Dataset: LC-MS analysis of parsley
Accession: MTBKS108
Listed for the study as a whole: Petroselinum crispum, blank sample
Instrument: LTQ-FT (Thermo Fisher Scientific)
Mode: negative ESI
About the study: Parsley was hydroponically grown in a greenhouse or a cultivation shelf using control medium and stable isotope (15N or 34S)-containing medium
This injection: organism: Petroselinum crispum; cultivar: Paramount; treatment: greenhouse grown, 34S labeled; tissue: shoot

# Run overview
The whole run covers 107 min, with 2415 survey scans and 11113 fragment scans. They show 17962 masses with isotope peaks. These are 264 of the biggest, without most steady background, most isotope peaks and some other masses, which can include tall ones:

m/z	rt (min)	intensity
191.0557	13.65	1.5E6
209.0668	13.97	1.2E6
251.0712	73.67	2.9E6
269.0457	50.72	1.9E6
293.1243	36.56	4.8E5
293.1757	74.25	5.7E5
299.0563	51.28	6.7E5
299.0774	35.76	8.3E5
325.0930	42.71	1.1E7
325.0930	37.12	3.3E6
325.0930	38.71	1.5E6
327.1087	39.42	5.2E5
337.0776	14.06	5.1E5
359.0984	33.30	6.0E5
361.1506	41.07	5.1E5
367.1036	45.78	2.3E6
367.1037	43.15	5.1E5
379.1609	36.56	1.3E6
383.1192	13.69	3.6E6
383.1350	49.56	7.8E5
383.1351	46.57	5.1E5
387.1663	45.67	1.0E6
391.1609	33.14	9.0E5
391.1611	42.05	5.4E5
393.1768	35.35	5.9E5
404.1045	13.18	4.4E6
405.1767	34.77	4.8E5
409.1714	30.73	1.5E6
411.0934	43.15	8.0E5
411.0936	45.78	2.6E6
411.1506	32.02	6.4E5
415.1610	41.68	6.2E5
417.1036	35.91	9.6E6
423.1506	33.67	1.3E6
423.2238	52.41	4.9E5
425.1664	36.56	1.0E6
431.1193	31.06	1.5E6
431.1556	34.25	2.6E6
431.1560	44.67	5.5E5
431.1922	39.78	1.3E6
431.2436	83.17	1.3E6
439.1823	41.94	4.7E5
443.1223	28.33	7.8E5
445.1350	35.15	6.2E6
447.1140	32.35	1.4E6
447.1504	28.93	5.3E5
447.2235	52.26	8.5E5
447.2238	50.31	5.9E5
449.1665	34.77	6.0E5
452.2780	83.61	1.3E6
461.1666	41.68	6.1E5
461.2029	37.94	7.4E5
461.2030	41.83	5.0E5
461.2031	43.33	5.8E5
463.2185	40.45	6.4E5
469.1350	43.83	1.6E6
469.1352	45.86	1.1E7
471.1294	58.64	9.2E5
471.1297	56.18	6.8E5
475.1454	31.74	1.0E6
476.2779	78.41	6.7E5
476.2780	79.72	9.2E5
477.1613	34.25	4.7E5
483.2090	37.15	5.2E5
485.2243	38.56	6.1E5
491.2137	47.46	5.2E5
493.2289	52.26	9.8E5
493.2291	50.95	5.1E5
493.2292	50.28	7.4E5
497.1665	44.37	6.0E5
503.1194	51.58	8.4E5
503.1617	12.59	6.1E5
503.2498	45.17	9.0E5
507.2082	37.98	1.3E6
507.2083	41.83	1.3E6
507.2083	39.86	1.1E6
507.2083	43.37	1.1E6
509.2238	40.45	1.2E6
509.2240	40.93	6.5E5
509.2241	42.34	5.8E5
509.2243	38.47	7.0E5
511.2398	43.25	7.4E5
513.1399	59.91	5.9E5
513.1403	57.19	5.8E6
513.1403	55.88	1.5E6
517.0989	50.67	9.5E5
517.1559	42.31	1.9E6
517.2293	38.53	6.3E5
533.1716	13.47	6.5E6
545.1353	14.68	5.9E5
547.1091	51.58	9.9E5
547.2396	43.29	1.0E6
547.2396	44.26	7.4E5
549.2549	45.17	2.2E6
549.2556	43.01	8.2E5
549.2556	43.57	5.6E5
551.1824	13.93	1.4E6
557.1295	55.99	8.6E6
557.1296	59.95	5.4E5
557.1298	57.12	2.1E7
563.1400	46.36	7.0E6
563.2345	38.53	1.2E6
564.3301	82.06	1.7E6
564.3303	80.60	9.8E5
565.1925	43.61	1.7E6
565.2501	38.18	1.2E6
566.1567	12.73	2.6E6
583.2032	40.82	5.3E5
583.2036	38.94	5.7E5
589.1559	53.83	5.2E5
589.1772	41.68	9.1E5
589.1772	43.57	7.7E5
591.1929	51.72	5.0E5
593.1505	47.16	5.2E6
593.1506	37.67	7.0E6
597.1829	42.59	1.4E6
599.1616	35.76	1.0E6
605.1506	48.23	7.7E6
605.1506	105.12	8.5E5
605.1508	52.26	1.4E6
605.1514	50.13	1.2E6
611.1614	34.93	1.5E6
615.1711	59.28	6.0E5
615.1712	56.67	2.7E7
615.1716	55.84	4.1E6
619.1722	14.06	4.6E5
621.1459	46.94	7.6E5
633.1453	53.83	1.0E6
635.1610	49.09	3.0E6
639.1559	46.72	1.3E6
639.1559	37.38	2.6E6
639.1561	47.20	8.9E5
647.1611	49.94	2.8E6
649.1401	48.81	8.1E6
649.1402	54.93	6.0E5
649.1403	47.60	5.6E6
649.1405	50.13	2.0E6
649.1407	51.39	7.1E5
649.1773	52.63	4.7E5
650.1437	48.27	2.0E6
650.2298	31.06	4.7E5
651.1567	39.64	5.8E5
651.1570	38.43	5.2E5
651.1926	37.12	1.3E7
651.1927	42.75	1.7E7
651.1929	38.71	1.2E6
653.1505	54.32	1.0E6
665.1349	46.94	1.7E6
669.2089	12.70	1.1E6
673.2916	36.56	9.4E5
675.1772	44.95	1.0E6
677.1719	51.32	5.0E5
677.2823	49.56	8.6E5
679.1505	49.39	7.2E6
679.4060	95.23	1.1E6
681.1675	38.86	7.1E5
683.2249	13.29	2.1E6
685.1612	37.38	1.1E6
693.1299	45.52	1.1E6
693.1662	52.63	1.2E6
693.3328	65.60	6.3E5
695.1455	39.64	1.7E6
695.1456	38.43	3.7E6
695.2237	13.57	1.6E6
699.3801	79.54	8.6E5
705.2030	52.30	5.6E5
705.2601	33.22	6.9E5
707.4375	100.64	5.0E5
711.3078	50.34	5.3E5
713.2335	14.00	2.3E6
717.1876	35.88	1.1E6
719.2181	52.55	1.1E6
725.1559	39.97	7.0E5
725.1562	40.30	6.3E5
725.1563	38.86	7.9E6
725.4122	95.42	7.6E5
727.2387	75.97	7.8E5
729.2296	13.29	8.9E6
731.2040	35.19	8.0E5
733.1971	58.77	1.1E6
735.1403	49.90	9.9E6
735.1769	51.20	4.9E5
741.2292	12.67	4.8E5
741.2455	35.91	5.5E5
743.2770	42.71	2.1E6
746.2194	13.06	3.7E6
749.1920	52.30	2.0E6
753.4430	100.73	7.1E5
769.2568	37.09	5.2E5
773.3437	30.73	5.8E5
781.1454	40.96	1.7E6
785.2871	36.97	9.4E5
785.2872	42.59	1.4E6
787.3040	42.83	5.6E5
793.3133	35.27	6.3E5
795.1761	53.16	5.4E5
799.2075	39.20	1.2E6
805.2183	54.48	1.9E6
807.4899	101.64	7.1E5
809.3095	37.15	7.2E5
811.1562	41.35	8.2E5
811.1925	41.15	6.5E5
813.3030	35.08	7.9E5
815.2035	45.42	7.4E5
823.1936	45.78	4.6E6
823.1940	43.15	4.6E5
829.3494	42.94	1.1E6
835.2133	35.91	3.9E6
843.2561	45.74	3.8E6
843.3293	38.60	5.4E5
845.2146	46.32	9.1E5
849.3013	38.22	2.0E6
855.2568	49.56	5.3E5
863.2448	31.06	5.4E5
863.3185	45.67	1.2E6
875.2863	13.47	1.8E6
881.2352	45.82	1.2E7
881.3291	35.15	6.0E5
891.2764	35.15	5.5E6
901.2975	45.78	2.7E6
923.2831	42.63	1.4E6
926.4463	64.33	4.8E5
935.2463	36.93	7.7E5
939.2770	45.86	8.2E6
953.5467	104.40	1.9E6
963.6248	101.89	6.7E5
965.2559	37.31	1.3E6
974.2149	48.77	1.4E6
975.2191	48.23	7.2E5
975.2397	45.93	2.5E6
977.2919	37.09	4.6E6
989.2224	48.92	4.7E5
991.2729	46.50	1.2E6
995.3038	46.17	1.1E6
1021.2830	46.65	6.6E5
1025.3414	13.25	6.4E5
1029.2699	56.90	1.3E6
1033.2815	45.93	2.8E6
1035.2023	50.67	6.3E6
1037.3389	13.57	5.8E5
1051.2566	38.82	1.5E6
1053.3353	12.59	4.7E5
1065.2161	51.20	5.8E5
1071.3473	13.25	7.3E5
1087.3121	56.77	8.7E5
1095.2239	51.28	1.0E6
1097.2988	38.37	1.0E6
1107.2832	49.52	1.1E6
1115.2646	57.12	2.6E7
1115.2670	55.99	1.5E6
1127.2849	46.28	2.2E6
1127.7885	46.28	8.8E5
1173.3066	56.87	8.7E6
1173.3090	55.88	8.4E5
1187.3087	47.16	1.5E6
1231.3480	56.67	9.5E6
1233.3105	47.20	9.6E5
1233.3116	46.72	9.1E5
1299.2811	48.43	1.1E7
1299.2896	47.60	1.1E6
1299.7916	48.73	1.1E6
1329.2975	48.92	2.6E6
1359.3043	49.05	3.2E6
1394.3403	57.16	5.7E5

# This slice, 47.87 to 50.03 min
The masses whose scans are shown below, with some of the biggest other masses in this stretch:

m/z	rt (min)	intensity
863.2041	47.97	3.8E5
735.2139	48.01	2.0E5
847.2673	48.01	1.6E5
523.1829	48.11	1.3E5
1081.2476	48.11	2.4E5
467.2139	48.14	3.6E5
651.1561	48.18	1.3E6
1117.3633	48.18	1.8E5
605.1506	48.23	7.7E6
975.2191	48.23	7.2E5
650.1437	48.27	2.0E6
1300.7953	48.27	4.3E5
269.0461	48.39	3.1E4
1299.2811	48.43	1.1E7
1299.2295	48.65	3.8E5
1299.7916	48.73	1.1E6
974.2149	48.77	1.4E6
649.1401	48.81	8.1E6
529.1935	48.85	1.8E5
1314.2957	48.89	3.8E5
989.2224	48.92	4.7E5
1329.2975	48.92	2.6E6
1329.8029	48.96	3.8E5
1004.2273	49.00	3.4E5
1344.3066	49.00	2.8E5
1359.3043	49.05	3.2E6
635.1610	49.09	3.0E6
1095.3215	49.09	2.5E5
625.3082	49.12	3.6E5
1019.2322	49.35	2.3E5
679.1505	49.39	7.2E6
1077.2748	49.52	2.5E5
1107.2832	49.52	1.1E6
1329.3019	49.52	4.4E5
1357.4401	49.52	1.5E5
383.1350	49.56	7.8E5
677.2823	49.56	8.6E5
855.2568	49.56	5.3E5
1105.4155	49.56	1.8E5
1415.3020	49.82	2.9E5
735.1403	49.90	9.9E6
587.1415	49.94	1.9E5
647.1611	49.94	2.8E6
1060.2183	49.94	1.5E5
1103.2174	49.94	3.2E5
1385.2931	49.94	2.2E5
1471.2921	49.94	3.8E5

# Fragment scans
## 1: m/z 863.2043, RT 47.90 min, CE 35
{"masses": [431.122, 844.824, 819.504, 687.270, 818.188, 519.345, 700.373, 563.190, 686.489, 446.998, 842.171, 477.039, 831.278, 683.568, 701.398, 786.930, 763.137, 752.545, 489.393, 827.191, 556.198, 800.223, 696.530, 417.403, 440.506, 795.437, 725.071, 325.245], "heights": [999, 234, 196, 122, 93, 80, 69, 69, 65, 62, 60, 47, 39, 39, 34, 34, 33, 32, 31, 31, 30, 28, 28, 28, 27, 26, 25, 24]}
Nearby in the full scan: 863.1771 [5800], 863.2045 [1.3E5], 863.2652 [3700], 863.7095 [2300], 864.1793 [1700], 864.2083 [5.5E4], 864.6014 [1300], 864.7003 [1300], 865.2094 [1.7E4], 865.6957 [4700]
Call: Tentative composition C42H39O20-. This scan alone may not settle the call.

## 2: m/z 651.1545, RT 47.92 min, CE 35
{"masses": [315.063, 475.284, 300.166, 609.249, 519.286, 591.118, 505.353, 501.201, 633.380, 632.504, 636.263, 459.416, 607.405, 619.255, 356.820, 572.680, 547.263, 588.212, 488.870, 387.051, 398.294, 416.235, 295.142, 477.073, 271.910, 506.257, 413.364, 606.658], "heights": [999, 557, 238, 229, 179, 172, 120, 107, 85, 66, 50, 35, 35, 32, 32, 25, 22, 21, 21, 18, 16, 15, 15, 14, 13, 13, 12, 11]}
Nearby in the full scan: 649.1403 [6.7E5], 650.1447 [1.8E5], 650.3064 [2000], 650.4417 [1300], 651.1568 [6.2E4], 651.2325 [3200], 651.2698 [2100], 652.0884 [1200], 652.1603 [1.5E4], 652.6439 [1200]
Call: Tentative composition C29H31O17-. This ion alone may not settle the call. Some main peaks are unassigned, so the spectrum may be mixed.

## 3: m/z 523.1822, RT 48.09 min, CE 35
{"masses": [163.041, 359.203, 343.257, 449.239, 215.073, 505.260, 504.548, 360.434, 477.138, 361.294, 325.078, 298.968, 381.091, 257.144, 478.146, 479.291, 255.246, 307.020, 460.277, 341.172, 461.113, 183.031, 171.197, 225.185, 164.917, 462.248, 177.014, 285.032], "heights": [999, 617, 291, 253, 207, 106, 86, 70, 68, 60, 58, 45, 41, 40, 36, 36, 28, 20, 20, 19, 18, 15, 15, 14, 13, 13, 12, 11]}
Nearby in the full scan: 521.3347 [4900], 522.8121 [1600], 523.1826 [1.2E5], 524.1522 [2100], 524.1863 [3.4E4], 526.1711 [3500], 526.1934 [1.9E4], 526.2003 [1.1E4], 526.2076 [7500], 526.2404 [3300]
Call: Tentative composition C25H31O12-. Some main peaks are unassigned, so the spectrum may be mixed.

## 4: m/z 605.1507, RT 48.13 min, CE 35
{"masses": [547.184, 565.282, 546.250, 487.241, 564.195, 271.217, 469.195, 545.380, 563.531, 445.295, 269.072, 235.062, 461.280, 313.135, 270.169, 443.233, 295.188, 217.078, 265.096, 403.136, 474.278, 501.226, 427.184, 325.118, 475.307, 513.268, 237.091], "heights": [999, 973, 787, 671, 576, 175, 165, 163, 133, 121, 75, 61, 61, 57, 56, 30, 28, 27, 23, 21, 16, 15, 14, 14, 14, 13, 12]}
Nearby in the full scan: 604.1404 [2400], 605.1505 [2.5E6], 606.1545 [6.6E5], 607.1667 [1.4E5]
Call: Tentative composition C28H29O15-. This scan alone may not settle the call. Some main peaks are unassigned, so the spectrum may be mixed.

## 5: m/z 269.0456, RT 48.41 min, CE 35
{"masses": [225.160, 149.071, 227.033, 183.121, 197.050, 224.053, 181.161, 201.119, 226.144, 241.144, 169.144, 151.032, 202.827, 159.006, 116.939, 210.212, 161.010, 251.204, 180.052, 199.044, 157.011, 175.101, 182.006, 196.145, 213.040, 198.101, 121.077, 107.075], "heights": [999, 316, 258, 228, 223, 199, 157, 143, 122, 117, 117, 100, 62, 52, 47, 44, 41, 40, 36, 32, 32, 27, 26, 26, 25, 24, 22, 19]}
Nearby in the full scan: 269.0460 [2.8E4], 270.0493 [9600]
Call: Tentative composition C15H9O5-.

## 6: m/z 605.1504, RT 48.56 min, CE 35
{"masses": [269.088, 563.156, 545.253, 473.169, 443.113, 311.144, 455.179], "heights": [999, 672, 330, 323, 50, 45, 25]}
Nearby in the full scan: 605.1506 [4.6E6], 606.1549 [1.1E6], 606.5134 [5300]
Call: Tentative composition C28H29O15-. This scan alone may not settle the call. Some main peaks are unassigned, so the spectrum may be mixed.

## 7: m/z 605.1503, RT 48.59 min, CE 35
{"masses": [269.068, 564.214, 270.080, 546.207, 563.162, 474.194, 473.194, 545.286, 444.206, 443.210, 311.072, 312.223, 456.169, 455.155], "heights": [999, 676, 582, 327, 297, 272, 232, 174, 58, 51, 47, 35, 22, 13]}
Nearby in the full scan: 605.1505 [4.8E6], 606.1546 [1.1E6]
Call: Tentative composition C28H29O15-. Some main peaks are unassigned, so the spectrum may be mixed.

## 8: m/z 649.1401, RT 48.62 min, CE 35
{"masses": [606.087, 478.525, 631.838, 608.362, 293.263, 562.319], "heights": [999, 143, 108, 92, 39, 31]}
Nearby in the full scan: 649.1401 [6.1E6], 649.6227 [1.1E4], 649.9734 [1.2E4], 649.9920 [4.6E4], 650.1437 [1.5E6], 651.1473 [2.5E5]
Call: Formula candidates: C29H29O17- 0.54. If right, neutral C29H30O17, [M-H]-. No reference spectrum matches.

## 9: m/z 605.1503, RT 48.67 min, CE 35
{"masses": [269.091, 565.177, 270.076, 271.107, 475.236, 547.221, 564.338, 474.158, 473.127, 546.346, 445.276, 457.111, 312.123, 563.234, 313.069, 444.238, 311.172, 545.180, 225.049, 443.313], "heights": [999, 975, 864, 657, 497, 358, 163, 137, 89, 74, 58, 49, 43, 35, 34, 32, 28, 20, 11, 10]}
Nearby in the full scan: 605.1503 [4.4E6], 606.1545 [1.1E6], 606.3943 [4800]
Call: Tentative composition C28H29O15-. This scan alone may not settle the call. Some main peaks are unassigned, so the spectrum may be mixed.

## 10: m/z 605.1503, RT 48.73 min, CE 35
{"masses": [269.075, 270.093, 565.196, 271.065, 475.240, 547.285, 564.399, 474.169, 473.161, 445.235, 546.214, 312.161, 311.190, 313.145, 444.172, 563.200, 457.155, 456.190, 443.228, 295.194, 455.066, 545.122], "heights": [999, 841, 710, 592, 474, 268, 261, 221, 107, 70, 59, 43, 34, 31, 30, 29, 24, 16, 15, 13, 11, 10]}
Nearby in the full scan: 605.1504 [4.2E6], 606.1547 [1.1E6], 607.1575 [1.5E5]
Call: Tentative composition C28H29O15-. This scan alone may not settle the call. Some main peaks are unassigned, so the spectrum may be mixed.

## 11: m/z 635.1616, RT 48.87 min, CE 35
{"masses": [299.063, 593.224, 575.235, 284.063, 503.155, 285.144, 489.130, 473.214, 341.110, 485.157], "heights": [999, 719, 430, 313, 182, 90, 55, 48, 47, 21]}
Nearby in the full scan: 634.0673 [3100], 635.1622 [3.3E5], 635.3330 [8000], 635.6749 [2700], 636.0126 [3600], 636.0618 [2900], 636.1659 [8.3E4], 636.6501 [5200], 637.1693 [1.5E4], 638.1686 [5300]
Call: Tentative composition C29H31O16-. This scan alone may not settle the call. (p = 0.76).
Peak assignments:
  503.155 C25H27O11-
  341.110 C12H21O11-
  299.063 C9H15O11-

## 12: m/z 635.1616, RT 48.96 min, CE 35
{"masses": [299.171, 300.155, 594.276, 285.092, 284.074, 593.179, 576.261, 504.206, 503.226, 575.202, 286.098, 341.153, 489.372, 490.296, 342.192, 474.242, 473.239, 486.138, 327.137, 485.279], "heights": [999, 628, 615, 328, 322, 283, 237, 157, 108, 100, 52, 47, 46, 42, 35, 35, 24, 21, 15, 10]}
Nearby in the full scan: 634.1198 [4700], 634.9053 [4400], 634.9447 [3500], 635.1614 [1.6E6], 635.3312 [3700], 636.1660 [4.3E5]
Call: Tentative composition C29H31O16-. This scan alone may not settle the call.

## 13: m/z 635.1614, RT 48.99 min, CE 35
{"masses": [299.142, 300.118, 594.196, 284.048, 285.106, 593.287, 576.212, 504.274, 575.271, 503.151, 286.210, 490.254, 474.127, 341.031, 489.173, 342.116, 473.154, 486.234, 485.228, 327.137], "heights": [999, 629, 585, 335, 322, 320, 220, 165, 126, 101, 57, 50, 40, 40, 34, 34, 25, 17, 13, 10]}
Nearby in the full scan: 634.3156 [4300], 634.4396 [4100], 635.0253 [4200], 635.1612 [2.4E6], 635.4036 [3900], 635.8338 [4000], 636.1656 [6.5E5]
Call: Tentative composition C29H31O16-. This scan alone may not settle the call.

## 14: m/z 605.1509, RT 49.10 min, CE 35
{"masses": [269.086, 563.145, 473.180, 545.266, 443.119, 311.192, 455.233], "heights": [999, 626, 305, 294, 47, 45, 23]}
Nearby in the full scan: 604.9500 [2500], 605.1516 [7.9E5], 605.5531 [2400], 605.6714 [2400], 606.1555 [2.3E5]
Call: Composition C28H29O15-; not identified further. This scan alone may not settle the call.

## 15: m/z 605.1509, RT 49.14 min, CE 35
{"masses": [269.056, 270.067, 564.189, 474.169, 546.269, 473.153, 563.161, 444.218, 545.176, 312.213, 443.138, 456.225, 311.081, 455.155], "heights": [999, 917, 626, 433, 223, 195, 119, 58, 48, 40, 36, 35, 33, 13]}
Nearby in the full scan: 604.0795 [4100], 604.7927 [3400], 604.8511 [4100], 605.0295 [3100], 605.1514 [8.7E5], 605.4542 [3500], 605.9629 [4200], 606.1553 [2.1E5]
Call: Composition C28H29O15-; not identified further. This scan alone may not settle the call. Some main peaks are unassigned, so the spectrum may be mixed.

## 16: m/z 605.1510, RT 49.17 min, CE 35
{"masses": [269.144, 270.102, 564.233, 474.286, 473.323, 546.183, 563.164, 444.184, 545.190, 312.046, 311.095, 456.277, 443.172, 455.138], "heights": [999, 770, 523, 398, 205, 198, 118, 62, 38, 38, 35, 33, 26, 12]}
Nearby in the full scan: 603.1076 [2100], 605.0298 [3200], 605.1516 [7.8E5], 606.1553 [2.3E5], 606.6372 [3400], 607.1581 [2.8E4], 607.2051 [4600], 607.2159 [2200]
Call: Tentative composition C28H29O15-. This scan alone may not settle the call. Some main peaks are unassigned, so the spectrum may be mixed.

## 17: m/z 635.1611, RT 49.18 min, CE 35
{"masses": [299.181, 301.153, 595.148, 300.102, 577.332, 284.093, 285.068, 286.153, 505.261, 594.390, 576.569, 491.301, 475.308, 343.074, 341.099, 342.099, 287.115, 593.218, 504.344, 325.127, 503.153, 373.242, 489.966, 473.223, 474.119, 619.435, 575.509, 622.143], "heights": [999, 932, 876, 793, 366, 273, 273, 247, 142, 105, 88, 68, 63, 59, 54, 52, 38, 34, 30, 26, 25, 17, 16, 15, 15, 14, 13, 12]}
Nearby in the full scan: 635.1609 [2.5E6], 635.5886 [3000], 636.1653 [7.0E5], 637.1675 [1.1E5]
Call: Tentative composition C29H31O16-. This scan alone may not settle the call.

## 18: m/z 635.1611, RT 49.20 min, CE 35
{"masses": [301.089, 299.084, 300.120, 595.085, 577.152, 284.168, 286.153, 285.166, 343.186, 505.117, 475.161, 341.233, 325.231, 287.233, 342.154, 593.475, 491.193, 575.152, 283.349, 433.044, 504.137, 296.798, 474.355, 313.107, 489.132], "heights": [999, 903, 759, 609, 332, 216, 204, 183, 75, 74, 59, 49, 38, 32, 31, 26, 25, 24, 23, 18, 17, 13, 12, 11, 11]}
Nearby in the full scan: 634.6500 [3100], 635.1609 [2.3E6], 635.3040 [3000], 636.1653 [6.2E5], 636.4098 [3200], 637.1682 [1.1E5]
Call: Tentative composition C29H31O16-. This scan alone may not settle the call.

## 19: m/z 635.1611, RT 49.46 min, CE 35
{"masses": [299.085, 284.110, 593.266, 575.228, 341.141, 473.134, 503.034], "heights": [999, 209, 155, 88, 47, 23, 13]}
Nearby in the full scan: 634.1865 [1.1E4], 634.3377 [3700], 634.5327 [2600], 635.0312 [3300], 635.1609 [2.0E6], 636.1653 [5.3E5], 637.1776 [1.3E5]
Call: Tentative composition C29H31O16-. This scan alone may not settle the call.

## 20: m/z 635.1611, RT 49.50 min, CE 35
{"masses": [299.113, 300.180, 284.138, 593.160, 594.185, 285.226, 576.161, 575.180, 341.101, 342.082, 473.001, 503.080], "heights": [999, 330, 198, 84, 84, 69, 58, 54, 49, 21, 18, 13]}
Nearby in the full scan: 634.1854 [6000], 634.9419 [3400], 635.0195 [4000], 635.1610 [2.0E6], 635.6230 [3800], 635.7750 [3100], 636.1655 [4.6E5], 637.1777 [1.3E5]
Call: Tentative composition C29H31O16-. This scan alone may not settle the call. (p = 0.69).
Peak assignments:
  299.113 C14H19O7-

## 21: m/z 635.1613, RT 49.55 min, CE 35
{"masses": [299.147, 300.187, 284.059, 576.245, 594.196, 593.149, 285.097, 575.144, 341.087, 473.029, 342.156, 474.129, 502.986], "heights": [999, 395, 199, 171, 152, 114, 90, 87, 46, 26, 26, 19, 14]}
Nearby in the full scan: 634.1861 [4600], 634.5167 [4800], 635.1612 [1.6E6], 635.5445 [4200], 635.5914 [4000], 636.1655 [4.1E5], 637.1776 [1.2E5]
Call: Composition C29H31O16-; not identified further. This scan alone may not settle the call.

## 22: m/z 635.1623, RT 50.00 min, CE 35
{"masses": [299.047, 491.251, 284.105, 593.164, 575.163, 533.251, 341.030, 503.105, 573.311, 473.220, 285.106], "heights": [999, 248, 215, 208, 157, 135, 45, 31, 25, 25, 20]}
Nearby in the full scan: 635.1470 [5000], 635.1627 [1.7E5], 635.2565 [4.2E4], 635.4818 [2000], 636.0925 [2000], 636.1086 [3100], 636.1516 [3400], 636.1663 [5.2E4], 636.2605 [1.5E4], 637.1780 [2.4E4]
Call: Tentative composition C29H31O16-. This scan alone may not settle the call. Some main peaks are unassigned, so the spectrum may be mixed.

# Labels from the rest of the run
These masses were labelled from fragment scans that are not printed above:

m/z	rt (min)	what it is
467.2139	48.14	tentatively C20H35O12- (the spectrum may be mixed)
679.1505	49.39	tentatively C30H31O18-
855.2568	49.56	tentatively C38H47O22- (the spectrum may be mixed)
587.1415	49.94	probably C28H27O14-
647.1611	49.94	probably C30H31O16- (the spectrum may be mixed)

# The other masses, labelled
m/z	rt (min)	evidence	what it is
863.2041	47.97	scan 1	tentatively C42H39O20-
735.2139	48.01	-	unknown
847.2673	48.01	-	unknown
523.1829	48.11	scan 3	tentatively C25H31O12- (the spectrum may be mixed)
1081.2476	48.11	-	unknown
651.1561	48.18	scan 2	tentatively C29H31O17- (the spectrum may be mixed)
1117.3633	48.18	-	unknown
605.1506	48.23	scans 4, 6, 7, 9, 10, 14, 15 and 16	tentatively C28H29O15- (the spectrum may be mixed)
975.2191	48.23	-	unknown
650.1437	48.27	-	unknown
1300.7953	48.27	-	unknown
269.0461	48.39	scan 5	tentatively C15H9O5-
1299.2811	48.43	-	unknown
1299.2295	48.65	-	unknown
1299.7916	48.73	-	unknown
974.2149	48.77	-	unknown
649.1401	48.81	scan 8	unknown
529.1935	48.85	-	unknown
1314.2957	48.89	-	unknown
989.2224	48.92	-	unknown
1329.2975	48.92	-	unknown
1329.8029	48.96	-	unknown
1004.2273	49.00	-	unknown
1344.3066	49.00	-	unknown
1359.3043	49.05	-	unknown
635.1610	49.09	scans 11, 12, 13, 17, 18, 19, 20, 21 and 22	tentatively C29H31O16-
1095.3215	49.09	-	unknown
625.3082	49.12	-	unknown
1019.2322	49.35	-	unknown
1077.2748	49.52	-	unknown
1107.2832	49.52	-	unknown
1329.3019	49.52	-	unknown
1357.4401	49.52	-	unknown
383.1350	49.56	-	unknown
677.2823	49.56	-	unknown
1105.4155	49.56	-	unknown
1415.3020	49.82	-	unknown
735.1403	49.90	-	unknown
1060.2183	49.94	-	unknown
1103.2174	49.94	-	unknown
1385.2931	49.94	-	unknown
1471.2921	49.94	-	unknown